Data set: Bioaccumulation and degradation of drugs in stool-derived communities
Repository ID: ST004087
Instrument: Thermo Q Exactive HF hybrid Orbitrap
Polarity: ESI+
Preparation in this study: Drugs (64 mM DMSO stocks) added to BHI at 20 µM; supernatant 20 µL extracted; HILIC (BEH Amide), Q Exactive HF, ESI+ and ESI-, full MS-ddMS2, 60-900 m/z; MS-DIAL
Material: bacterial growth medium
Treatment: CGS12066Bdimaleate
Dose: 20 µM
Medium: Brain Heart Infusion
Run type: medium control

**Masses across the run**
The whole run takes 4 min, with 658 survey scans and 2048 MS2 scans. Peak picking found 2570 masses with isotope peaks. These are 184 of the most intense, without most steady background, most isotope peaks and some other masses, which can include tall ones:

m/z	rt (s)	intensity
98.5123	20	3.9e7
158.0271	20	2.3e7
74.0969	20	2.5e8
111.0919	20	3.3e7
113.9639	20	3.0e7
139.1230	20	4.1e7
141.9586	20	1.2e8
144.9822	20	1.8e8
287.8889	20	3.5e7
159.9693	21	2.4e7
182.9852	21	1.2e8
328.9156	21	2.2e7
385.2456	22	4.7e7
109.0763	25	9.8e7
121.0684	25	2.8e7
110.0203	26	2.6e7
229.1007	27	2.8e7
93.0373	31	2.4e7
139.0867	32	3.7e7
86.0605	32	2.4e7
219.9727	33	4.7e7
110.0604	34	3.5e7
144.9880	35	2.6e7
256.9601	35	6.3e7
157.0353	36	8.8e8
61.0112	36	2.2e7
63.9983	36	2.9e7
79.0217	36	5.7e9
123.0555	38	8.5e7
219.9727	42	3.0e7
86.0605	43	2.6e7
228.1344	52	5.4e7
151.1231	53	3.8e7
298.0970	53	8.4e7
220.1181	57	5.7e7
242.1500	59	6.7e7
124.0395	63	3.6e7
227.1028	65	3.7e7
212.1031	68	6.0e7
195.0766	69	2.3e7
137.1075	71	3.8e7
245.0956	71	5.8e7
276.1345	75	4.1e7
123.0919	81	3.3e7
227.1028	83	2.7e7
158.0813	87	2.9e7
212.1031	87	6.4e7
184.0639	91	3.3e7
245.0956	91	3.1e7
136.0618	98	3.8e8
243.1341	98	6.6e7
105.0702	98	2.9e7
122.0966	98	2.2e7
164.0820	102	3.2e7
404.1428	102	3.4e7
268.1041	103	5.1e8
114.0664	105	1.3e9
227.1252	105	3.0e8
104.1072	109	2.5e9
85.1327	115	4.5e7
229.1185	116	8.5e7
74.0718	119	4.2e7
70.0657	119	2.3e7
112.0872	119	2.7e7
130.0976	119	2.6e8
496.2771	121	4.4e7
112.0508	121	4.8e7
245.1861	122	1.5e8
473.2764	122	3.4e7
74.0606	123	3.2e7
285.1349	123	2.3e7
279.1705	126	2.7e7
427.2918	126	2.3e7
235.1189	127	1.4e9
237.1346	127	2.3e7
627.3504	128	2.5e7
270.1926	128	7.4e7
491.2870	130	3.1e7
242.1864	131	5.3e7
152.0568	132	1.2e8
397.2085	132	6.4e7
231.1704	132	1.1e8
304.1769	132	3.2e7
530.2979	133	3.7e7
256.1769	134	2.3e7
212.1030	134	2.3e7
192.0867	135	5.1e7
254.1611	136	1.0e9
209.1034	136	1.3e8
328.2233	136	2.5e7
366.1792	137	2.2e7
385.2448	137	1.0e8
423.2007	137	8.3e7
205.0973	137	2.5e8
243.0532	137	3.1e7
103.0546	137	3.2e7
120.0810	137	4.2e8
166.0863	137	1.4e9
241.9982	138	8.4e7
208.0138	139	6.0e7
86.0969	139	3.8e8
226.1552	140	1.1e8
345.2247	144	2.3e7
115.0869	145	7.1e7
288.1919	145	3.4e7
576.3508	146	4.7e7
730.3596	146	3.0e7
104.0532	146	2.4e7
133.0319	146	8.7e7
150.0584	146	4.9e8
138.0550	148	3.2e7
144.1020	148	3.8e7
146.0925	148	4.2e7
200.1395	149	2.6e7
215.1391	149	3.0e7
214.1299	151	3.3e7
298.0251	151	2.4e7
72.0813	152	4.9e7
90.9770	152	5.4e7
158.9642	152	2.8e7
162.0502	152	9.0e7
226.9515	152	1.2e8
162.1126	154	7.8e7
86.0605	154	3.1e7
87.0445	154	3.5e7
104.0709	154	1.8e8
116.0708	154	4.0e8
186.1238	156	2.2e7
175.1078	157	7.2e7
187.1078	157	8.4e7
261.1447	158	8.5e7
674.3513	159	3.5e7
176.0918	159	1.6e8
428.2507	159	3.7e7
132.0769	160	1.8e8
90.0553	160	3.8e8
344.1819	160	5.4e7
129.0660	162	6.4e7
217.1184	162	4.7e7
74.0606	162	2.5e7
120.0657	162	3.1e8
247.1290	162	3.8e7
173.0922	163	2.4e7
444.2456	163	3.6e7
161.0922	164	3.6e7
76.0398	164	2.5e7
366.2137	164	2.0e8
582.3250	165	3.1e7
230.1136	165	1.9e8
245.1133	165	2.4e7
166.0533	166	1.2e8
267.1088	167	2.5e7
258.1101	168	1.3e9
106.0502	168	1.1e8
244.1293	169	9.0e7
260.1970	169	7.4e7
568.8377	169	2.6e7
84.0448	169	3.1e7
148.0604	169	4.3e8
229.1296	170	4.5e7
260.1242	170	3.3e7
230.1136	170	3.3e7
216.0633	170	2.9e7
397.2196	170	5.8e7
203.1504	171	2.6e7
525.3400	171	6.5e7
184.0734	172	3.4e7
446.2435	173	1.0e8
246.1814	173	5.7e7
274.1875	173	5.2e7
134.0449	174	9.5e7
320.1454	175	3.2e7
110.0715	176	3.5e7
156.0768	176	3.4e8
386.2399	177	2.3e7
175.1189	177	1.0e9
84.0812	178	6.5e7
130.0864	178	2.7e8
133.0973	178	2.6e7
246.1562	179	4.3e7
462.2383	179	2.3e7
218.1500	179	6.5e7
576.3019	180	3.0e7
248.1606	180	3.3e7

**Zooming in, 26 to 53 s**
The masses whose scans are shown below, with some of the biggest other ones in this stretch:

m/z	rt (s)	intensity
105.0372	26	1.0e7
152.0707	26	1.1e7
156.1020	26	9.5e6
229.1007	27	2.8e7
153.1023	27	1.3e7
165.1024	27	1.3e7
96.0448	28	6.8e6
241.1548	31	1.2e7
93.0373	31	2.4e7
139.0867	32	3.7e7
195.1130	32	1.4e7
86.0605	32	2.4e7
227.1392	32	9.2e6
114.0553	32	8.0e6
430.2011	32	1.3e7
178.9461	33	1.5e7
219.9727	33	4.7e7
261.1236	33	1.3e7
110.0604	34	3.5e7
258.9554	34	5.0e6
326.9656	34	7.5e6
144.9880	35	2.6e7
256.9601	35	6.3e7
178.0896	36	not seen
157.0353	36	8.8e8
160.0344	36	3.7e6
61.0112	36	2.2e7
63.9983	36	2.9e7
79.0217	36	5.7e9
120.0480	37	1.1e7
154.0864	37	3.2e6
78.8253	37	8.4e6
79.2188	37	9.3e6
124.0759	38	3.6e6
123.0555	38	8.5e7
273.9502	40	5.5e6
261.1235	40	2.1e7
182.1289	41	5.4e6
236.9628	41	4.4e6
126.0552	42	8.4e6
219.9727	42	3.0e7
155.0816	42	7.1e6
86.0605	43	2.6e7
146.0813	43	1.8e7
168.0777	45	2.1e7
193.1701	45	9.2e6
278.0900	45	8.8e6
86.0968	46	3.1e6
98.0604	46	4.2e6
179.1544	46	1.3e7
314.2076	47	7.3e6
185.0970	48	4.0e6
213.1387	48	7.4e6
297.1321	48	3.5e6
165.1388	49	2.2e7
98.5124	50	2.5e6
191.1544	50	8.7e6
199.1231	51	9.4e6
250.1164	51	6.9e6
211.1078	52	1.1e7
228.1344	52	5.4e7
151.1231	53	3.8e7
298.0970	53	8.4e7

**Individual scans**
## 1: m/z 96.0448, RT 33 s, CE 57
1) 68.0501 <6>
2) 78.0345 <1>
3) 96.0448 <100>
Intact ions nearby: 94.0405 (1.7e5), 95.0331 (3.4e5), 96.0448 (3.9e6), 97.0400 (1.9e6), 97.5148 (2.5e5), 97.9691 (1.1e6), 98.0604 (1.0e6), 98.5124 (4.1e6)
Composition C5H6NO+; not identified further. May be an in-source fragment.
Fragment ions: m/z 96.0448 C5H6NO+ (precursor); m/z 78.0345 C5H4N+; m/z 68.0501 C4H6N+

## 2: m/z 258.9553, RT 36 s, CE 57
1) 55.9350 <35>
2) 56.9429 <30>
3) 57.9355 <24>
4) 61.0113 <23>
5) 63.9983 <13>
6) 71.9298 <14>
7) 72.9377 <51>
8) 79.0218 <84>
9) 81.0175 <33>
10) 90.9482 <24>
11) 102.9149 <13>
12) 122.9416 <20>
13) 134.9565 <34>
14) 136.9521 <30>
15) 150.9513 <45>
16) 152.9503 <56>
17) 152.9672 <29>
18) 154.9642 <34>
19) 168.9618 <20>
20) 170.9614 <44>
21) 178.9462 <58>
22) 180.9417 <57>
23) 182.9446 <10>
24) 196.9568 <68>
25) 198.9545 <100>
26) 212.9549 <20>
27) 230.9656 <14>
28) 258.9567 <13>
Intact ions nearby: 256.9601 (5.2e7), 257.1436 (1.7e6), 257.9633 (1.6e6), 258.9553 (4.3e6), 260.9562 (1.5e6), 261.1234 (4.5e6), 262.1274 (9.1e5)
Reads as inorganic or metal-containing ion.

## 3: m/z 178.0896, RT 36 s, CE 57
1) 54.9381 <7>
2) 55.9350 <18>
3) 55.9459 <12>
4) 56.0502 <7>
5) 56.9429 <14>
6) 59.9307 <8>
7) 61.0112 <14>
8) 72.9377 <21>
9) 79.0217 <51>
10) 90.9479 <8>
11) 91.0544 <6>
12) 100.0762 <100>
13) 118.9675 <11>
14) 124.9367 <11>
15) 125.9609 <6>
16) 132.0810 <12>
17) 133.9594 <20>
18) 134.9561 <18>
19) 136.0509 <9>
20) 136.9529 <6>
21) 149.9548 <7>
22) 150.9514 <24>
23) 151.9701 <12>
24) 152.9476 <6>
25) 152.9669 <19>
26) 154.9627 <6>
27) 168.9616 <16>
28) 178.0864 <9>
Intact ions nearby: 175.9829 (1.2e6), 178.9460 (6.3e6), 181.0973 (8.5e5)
Composition C7H16NO2S+; not identified further. A better scan would help confirm this. Much of the strong signal is not assigned to this ion.

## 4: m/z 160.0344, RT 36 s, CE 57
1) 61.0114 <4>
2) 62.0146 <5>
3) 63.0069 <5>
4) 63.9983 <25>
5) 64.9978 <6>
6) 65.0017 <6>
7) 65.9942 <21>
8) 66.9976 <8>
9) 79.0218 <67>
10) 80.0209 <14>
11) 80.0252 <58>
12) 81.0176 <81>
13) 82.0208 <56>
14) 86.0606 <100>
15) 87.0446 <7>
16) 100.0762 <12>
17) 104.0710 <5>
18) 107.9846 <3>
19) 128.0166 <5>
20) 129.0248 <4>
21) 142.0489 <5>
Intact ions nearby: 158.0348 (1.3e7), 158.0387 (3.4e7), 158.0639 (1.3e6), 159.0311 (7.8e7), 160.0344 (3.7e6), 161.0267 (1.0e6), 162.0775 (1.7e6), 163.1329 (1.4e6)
Unknown.

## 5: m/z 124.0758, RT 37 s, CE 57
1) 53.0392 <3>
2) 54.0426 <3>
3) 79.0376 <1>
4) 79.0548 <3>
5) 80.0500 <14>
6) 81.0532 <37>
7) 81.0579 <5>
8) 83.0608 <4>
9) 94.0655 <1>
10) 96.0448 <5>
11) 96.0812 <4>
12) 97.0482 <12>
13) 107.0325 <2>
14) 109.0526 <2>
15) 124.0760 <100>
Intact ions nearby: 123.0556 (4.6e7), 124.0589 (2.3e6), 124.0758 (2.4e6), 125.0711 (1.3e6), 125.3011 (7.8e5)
Likely formula C7H9NO ([M+H]+, ion C7H10NO+).

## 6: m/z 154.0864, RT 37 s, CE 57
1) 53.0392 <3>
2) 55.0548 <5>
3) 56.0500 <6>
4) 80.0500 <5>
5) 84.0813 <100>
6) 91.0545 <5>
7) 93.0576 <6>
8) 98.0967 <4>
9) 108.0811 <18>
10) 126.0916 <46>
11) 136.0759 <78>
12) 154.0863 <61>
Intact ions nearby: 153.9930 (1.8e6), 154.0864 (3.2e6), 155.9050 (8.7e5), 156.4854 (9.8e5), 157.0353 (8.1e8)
Likely formula C8H11NO2 ([M+H]+, ion C8H12NO2+).
Fragment ions: m/z 154.0863 C8H12NO2+ (precursor); m/z 136.0759 C8H10NO+; m/z 126.0916 C7H12NO+; m/z 108.0811 C7H10N+; m/z 91.0545 C7H7+; m/z 84.0813 C5H10N+; m/z 80.0500 C5H6N+; m/z 56.0500 C3H6N+; m/z 55.0548 C4H7+

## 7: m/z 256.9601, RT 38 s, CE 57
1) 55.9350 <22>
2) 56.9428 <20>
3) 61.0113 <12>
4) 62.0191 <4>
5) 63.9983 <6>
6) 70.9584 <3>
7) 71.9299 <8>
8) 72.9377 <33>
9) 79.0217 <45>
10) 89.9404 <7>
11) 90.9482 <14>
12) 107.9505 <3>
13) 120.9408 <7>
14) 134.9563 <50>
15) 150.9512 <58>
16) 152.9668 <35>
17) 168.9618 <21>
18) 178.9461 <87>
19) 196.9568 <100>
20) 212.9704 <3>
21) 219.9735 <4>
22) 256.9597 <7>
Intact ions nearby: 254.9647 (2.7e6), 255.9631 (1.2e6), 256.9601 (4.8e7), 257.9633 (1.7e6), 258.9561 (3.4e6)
Reads as inorganic or metal-containing ion.

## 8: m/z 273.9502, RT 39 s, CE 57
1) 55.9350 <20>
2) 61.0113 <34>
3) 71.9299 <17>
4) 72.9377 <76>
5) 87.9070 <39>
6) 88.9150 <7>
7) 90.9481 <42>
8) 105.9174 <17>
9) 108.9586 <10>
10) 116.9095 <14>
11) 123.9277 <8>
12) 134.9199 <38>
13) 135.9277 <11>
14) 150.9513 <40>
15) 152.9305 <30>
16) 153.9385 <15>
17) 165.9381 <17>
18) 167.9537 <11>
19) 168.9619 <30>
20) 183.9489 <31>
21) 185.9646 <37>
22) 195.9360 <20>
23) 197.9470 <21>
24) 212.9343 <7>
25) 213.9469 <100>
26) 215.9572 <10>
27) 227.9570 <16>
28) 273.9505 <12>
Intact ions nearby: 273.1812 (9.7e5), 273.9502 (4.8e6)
Reads as inorganic or metal-containing ion.

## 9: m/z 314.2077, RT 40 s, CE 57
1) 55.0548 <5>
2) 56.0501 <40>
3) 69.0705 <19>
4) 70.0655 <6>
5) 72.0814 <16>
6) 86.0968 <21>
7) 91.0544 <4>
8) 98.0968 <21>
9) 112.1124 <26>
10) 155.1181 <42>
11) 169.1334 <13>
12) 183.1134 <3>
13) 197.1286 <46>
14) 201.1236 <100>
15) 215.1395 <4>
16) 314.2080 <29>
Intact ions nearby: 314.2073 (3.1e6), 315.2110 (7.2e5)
Likely formula C15H27N3O4 ([M+H]+, ion C15H28N3O4+). Likely class: Carboxylic acids and derivatives.
Fragment ions: m/z 314.2080 C15H28N3O4+ (precursor); m/z 215.1395 C10H19N2O3+; m/z 201.1236 C9H17N2O3+; m/z 197.1286 C10H17N2O2+; m/z 169.1334 C9H17N2O+; m/z 155.1181 C8H15N2O+; m/z 112.1124 C7H14N+; m/z 98.0968 C6H12N+; m/z 86.0968 C5H12N+; m/z 72.0814 C4H10N+; m/z 70.0655 C4H8N+; m/z 69.0705 C5H9+; m/z 56.0501 C3H6N+; m/z 55.0548 C4H7+

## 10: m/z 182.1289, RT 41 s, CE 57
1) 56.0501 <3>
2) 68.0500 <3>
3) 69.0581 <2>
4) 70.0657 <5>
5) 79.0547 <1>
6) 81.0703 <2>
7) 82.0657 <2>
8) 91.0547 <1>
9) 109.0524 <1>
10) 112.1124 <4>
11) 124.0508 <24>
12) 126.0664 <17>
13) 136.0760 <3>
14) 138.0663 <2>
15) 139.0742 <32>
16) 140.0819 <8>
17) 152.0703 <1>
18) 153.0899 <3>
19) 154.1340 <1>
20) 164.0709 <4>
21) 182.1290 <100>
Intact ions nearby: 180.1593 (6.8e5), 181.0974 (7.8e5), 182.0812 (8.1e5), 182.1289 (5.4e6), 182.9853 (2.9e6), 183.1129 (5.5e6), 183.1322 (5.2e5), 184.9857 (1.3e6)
Likely formula C9H15N3O ([M+H]+, ion C9H16N3O+).
Fragment ions: m/z 182.1290 C9H16N3O+ (precursor); m/z 140.0819 C6H10N3O+; m/z 139.0742 C6H9N3O+•; m/z 138.0663 C6H8N3O+; m/z 136.0760 C8H10NO+; m/z 126.0664 C5H8N3O+; m/z 124.0508 C5H6N3O+; m/z 112.1124 C7H14N+; m/z 82.0657 C5H8N+; m/z 81.0703 C6H9+; m/z 70.0657 C4H8N+; m/z 68.0500 C4H6N+; m/z 56.0501 C3H6N+

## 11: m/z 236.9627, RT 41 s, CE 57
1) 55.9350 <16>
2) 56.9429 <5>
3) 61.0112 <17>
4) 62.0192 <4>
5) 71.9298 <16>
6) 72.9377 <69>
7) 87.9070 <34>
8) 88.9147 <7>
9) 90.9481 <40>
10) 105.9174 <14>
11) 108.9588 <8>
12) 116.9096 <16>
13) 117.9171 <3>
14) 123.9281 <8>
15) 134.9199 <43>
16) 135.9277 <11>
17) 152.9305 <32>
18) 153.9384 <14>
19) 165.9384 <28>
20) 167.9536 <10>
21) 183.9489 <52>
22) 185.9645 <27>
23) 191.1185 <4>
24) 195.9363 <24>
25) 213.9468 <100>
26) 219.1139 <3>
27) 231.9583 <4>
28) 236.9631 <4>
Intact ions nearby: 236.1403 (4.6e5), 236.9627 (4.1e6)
Reads as inorganic or metal-containing ion.

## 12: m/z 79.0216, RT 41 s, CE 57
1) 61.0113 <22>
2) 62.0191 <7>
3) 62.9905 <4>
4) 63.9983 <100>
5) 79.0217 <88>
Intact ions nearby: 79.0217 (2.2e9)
Best structure, with high confidence: Dimethyl sulfoxide, C[S+](C)[O-] (C2H6OS, [M+H]+).
Chance of each structure for C2H6OS [M+H]+: 0.90 Dimethyl sulfoxide, C[S+](C)[O-]; 0.10 other
Fragment ions: m/z 79.0217 C2H7OS+ (precursor); m/z 61.0113 C2H5S+

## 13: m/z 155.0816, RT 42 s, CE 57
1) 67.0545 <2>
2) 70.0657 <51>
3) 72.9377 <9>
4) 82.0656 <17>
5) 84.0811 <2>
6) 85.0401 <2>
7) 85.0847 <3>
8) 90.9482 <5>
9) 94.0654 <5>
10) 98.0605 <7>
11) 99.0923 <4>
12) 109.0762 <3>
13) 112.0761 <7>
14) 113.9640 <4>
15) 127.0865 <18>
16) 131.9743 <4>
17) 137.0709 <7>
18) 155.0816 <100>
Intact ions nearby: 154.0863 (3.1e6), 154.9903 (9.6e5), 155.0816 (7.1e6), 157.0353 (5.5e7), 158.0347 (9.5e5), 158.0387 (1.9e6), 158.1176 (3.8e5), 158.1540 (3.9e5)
[M+H]+ of C7H10N2O2; probably Cyclo-prolylglycine, O=C1NCC(=O)N2CCCC12 or a near isomer.
Fragment ions: m/z 155.0816 C7H11N2O2+ (precursor); m/z 137.0709 C7H9N2O+; m/z 127.0865 C6H11N2O+; m/z 112.0761 C6H10NO+; m/z 109.0762 C6H9N2+; m/z 99.0923 C5H11N2+; m/z 98.0605 C5H8NO+; m/z 94.0654 C6H8N+; m/z 85.0401 C3H5N2O+; m/z 84.0811 C5H10N+; m/z 82.0656 C5H8N+; m/z 70.0657 C4H8N+

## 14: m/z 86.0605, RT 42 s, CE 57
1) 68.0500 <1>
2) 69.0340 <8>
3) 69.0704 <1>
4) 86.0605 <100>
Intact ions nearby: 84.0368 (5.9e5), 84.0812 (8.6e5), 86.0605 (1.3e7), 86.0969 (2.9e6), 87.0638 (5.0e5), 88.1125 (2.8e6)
[M+H]+ of C4H7NO; a weak lead is 2-Pyrrolidinone, OC1=NCCC1 or something close to it.
Chance of each structure: 0.44 2-Pyrrolidinone, OC1=NCCC1 as [M+H]+; 0.05 gamma-Aminobutyric acid, NCCCC(=O)O as [M+H-H2O]+; 0.51 other
Fragment ions: m/z 86.0605 C4H8NO+ (precursor); m/z 69.0340 C4H5O+; m/z 68.0500 C4H6N+

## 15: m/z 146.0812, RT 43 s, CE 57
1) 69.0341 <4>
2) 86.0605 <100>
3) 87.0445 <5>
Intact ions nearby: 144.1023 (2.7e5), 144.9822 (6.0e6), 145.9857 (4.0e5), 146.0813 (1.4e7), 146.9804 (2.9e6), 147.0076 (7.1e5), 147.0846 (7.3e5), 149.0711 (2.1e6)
[M+H]+ of C6H11NO3, probably 4-acetamidobutanoate, CC(=O)NCCCC(=O)O.
Chance of each structure for C6H11NO3 [M+H]+: 0.76 4-acetamidobutanoate, CC(=O)NCCCC(=O)O; 0.24 other
Fragment ions: m/z 87.0445 C4H7O2+; m/z 86.0605 C4H8NO+

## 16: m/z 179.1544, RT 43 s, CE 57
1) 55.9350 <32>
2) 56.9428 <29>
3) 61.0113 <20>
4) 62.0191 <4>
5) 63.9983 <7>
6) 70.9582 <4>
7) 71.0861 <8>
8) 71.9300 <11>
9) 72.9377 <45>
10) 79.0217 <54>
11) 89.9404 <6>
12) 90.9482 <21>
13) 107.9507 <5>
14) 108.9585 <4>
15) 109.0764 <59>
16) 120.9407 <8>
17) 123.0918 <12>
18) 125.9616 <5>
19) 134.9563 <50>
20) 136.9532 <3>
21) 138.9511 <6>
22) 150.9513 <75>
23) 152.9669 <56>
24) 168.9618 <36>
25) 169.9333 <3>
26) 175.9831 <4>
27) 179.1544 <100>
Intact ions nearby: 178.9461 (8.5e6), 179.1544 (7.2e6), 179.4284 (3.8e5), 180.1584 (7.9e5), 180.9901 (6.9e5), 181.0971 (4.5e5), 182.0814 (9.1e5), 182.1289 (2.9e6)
Tentative composition C11H19N2+. Much of the strong signal is not assigned to this ion. The spectrum may be mixed.

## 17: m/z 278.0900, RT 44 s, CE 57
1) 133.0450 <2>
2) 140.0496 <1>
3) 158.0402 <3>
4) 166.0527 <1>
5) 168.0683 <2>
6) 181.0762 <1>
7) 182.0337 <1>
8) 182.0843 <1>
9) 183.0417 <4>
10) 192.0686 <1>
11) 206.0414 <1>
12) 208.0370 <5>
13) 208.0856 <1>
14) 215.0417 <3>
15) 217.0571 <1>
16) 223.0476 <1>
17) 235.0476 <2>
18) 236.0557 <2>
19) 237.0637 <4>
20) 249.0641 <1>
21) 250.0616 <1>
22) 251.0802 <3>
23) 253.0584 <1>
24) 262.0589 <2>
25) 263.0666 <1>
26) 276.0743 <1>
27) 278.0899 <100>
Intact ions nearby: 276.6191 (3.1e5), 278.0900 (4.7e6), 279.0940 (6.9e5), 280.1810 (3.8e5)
Composition C14H11F3N3+; not identified further.
Fragment ions: m/z 278.0899 C14H11F3N3+ (precursor); m/z 263.0666 C13H8F3N3+•; m/z 262.0589 C13H7F3N3+; m/z 251.0802 C13H10F3N2+; m/z 249.0641 C13H8F3N2+; m/z 237.0637 C12H8F3N2+; m/z 236.0557 C12H7F3N2+•; m/z 235.0476 C12H6F3N2+; m/z 223.0476 C11H6F3N2+; m/z 217.0571 C12H7F2N2+; m/z 215.0417 C12H5F2N2+; m/z 208.0370 C11H5F3N+; m/z 192.0686 C13H8N2+•; m/z 183.0417 C10H6F3+; m/z 182.0843 C12H10N2+•; m/z 182.0337 C10H5F3+•; m/z 181.0762 C12H9N2+; m/z 168.0683 C11H8N2+•; m/z 166.0527 C11H6N2+•; m/z 158.0402 C10H5FN+; m/z 140.0496 C10H6N+; m/z 133.0450 C9H6F+

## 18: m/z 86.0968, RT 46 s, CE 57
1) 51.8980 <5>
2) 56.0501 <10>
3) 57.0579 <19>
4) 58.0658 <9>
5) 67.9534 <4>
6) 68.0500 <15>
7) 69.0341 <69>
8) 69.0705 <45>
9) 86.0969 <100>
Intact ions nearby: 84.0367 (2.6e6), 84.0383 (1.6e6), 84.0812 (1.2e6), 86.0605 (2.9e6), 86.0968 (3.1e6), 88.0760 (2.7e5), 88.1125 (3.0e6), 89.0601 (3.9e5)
Likely formula C5H11N ([M+H]+, ion C5H12N+).

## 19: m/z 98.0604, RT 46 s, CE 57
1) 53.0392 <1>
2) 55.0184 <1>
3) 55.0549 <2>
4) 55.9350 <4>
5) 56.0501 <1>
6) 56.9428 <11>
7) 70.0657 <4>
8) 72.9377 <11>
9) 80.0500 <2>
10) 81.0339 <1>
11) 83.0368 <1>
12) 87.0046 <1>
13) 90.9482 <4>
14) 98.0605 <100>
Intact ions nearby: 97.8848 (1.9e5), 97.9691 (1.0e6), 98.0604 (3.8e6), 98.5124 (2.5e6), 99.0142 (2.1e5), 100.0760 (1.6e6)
Composition C5H8NO+; not identified further. May be an in-source fragment.

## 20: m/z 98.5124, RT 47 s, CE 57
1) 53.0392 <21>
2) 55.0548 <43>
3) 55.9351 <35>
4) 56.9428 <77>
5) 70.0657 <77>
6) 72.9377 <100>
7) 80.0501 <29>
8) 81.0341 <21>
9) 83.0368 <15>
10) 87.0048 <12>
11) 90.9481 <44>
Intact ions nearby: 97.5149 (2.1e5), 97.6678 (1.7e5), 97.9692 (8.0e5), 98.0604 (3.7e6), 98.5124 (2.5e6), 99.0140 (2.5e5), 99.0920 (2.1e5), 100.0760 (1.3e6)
No annotation. The spectrum may be mixed.

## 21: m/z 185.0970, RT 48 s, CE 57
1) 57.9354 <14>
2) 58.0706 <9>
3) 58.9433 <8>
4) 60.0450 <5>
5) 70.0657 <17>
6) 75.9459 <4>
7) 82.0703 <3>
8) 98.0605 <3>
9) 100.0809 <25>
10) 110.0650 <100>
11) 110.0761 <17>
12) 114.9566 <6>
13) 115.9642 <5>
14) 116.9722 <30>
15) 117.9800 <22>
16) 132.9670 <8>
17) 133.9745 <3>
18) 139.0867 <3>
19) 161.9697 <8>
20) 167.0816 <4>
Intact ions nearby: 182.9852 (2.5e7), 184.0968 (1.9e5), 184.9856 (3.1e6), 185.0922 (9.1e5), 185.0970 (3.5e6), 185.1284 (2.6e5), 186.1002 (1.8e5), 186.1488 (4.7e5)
Mass differences fit C2H5NO2 to 110.0650. The spectrum may be mixed.

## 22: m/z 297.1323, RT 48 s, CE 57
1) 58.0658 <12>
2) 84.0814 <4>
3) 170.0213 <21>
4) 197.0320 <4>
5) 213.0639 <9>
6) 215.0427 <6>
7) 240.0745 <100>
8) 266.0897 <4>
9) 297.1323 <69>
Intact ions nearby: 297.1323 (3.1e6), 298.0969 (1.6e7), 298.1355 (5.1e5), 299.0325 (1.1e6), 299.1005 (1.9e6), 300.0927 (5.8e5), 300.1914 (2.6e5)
Likely formula C14H15F3N4 ([M+H]+, ion C14H16F3N4+).
Chance of each structure for C14H15F3N4 [M+H]+: 0.10 2-(4-methylpiperazin-1-yl)-6-(trifluoromethyl)quinoxaline, CN1CCN(c2cnc3cc(C(F)(F)F)ccc3n2)CC1; 0.05 4-(4-methylpiperazin-1-yl)-2-(trifluoromethyl)quinazoline, CN1CCN(c2nc(C(F)(F)F)nc3ccccc23)CC1; 0.85 other
Fragment ions: m/z 297.1323 C14H16F3N4+ (precursor); m/z 240.0745 C11H9F3N3+; m/z 213.0639 C10H8F3N2+; m/z 197.0320 C9H4F3N2+; m/z 170.0213 C8H3F3N+; m/z 84.0814 C5H10N+; m/z 58.0658 C3H8N+

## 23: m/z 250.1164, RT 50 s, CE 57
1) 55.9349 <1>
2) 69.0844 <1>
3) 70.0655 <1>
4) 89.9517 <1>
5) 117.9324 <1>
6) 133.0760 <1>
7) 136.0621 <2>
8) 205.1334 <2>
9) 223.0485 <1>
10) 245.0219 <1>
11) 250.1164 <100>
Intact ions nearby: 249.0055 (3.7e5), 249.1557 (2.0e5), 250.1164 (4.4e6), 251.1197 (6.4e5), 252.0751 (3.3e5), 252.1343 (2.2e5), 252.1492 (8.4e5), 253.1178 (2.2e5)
Composition C10H17N3NaO3+; not identified further. This ion alone may not settle the call.

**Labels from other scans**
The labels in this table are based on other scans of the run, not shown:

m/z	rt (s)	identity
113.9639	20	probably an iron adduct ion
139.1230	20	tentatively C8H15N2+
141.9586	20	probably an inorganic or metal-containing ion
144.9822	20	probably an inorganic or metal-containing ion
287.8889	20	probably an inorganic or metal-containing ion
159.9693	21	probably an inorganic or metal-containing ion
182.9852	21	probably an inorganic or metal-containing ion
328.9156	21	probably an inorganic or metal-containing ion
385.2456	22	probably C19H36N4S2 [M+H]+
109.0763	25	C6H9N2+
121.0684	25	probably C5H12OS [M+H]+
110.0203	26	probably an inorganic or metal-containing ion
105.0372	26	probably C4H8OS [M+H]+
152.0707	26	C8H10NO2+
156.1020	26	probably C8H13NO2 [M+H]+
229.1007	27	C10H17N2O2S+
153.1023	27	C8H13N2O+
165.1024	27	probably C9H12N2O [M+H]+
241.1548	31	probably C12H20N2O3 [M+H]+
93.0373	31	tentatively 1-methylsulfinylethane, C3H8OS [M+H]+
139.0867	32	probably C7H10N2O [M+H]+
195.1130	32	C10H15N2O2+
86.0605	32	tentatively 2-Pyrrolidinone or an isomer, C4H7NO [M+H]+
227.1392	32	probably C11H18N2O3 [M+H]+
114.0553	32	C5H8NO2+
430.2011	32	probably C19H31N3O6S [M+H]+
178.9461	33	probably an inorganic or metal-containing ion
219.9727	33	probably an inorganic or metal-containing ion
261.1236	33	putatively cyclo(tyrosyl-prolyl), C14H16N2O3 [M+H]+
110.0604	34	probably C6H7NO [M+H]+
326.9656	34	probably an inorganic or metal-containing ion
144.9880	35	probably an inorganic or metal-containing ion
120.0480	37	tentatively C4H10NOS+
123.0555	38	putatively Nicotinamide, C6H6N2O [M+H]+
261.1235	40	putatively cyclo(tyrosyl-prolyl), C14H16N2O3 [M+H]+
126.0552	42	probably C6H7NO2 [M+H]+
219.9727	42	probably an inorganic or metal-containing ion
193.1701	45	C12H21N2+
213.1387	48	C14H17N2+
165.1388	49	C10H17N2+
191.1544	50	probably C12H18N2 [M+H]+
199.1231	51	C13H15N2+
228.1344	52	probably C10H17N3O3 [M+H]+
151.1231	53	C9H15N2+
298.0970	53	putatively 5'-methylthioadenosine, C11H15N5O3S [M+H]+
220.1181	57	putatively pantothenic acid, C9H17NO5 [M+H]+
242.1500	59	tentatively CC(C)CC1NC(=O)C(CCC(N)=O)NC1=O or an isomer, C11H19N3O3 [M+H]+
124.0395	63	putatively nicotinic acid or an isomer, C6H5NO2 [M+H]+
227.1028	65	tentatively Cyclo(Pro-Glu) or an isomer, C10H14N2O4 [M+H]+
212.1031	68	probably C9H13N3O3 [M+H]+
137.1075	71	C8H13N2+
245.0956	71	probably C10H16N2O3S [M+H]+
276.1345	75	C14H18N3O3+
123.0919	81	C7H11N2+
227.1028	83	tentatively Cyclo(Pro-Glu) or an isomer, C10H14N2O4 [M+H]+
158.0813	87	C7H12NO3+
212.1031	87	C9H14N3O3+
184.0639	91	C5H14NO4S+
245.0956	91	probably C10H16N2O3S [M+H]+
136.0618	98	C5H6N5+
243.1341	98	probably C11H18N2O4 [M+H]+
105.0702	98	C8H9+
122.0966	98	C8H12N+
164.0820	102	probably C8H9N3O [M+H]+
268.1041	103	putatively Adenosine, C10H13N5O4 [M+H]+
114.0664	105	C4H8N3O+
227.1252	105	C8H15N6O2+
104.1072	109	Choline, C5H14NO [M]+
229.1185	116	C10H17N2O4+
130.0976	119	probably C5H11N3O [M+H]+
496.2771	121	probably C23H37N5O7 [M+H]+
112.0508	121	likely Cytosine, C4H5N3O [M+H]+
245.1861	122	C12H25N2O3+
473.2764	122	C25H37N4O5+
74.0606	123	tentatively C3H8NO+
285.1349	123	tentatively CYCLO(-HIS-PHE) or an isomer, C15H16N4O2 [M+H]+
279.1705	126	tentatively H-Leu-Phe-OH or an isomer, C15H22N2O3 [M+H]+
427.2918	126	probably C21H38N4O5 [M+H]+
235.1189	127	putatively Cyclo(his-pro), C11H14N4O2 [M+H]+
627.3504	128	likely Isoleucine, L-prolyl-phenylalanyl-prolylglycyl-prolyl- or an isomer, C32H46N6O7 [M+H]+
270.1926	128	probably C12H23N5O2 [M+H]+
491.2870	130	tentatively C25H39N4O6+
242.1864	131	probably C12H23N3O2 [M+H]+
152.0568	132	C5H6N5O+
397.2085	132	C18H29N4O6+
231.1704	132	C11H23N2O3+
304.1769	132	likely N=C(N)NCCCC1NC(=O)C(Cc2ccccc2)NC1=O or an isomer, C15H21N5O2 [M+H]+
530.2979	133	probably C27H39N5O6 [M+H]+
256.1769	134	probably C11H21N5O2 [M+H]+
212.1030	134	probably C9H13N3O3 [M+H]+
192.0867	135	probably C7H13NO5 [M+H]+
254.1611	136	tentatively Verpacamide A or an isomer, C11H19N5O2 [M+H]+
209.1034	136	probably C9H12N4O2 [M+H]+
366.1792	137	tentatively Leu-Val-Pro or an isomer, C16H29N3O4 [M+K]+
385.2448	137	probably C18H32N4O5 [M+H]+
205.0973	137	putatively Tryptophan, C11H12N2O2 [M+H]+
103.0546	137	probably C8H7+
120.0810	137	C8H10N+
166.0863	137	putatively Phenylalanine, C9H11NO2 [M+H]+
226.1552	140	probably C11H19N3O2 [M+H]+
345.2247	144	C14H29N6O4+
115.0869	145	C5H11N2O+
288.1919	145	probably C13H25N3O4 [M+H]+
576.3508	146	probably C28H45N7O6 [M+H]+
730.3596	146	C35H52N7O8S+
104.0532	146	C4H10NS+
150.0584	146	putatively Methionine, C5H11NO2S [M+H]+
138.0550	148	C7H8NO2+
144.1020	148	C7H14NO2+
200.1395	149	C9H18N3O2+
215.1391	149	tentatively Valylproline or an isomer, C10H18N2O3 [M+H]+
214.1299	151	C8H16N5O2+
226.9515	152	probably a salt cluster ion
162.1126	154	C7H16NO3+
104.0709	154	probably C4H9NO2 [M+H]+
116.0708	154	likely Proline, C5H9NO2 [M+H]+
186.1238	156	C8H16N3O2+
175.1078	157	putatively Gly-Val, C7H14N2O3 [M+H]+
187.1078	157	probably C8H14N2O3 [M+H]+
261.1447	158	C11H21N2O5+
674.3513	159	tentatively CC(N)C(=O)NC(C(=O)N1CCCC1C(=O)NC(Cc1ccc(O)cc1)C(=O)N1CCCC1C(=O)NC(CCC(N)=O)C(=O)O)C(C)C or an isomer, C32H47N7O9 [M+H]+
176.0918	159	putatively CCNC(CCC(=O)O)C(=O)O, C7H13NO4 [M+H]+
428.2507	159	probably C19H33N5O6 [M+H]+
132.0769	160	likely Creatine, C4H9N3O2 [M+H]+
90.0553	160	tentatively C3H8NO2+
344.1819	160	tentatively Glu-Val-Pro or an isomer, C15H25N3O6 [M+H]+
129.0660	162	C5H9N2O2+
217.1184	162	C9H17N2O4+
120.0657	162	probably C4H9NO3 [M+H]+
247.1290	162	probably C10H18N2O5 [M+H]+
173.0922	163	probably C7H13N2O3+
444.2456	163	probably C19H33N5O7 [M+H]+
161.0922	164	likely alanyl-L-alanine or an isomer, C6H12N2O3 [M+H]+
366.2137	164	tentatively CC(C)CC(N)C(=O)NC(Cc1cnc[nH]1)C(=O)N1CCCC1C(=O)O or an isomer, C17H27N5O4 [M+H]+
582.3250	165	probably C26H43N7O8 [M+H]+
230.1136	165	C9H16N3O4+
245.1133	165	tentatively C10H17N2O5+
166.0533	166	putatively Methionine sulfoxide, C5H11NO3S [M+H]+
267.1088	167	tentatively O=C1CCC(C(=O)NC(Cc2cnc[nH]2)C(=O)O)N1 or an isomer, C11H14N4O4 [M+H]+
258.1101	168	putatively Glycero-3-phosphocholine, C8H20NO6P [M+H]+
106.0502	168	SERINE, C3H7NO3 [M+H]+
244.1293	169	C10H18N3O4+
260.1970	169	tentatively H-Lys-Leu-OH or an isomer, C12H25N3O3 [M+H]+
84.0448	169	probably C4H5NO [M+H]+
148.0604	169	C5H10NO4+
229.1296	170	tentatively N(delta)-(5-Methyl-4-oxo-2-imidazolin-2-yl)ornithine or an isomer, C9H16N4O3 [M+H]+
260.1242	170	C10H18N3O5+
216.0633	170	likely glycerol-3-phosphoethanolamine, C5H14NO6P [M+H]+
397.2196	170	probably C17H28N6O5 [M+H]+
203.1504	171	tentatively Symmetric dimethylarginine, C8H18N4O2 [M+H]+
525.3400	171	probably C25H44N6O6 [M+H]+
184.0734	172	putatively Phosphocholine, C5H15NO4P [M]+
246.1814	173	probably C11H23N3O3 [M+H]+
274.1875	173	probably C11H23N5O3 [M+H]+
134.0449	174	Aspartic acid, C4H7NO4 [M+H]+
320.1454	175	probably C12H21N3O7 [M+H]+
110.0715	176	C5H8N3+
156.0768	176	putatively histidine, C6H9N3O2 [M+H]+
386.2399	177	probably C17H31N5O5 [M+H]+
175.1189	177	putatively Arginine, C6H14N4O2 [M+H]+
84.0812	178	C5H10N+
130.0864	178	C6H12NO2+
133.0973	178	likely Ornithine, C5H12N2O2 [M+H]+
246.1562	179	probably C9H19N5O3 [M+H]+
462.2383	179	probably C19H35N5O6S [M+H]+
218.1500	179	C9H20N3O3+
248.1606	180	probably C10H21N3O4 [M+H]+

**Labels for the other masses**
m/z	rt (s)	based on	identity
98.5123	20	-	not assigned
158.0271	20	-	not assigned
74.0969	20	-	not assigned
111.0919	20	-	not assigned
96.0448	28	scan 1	C5H6NO+
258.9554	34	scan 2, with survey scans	probably an isotope peak of 256.9601
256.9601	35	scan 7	probably an inorganic or metal-containing ion
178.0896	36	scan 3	probably C7H16NO2S+ (the spectrum may be mixed) (not in the survey scan, so doubtful)
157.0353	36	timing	probably [2M+H]+ of the molecule that gives 79.0217 (Dimethyl sulfoxide), usually a lab contaminant
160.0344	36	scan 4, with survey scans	probably an isotope peak of 157.0353
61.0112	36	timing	probably [M+H-H2O]+ of the molecule that gives 79.0217 (Dimethyl sulfoxide), usually a lab contaminant
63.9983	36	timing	probably an in-source fragment of the molecule that gives 79.0217 (Dimethyl sulfoxide), usually a lab contaminant
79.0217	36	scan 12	Dimethyl sulfoxide, C2H6OS [M+H]+, usually a lab contaminant
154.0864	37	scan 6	probably C8H11NO2 [M+H]+
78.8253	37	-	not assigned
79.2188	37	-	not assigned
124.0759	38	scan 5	probably C7H9NO [M+H]+
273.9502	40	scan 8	probably an inorganic or metal-containing ion
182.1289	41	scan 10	probably C9H15N3O [M+H]+
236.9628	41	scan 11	probably an inorganic or metal-containing ion
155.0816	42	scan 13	likely Cyclo-prolylglycine or an isomer, C7H10N2O2 [M+H]+
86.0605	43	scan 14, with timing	tentatively 2-Pyrrolidinone or an isomer, C4H7NO [M+H]+, though it may just be an in-source fragment of the molecule that gives 146.0813 (likely 4-acetamidobutanoate)
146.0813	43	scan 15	likely 4-acetamidobutanoate, C6H11NO3 [M+H]+
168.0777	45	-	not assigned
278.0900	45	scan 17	C14H11F3N3+
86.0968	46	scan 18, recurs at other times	probably C5H11N [M+H]+ (perhaps background, or a peak's tail)
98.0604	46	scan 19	probably C5H8NO+
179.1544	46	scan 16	tentatively C11H19N2+ (the spectrum may be mixed)
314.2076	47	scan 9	probably C15H27N3O4 [M+H]+
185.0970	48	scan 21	not assigned
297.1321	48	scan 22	probably C14H15F3N4 [M+H]+
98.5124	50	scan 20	not assigned
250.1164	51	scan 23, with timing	probably [M+Na]+ of the molecule that gives 228.1344 (C10H17N3O3)
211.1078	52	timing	probably [M+H-NH3]+ of the molecule that gives 228.1344 (C10H17N3O3)
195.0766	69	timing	probably [M+H-NH3]+ of the molecule that gives 212.1031 (C9H13N3O3)
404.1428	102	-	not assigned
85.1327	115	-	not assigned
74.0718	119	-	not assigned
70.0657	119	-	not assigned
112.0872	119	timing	probably [M+H-H2O]+ of the molecule that gives 130.0976 (C5H11N3O)
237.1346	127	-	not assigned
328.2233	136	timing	probably [M+H]+ of the molecule that gives 366.1792 (tentatively Leu-Val-Pro or an isomer)
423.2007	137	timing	probably [M+K]+ of the molecule that gives 385.2448 (C18H32N4O5)
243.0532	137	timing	probably [M+K]+ of the molecule that gives 205.0973 (putatively Tryptophan)
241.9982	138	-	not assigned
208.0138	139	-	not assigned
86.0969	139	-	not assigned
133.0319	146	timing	probably [M+H-NH3]+ of the molecule that gives 150.0584 (putatively Methionine)
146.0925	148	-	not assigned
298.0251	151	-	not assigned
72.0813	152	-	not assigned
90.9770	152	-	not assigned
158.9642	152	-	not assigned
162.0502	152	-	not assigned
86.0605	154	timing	probably [M+H-H2O]+ of the molecule that gives 104.0709 (C4H9NO2)
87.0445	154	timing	probably [M+H-NH3]+ of the molecule that gives 104.0709 (C4H9NO2)
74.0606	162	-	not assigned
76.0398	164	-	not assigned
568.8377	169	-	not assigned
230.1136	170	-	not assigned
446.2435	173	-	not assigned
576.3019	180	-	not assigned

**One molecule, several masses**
- At 36 s, 4 masses probably come from one molecule, Dimethyl sulfoxide (C2H6OS), usually a lab contaminant: 79.0217 [M+H]+, 61.0112 [M+H-H2O]+, 157.0353 [2M+H]+ and 63.9983 fragment.
- At 52 s, 3 masses probably come from one molecule, C10H17N3O3: 228.1344 [M+H]+, 250.1164 [M+Na]+ and 211.1078 [M+H-NH3]+.
- At 68 s, 2 masses probably come from one molecule, C9H13N3O3: 212.1031 [M+H]+ and 195.0766 [M+H-NH3]+.
- At 119 s, 2 masses probably come from one molecule, C5H11N3O: 130.0976 [M+H]+ and 112.0872 [M+H-H2O]+.
- At 137 s, 2 masses probably come from one molecule, tentatively Leu-Val-Pro or an isomer (C16H29N3O4): 366.1792 [M+K]+ and 328.2233 [M+H]+.
- At 137 s, 2 masses probably come from one molecule, C18H32N4O5: 385.2448 [M+H]+ and 423.2007 [M+K]+.
- At 137 s, 2 masses probably come from one molecule, putatively Tryptophan (C11H12N2O2): 205.0973 [M+H]+ and 243.0532 [M+K]+.
- At 146 s, 2 masses probably come from one molecule, putatively Methionine (C5H11NO2S): 150.0584 [M+H]+ and 133.0319 [M+H-NH3]+.
- At 154 s, 3 masses probably come from one molecule, C4H9NO2: 104.0709 [M+H]+, 86.0605 [M+H-H2O]+ and 87.0445 [M+H-NH3]+.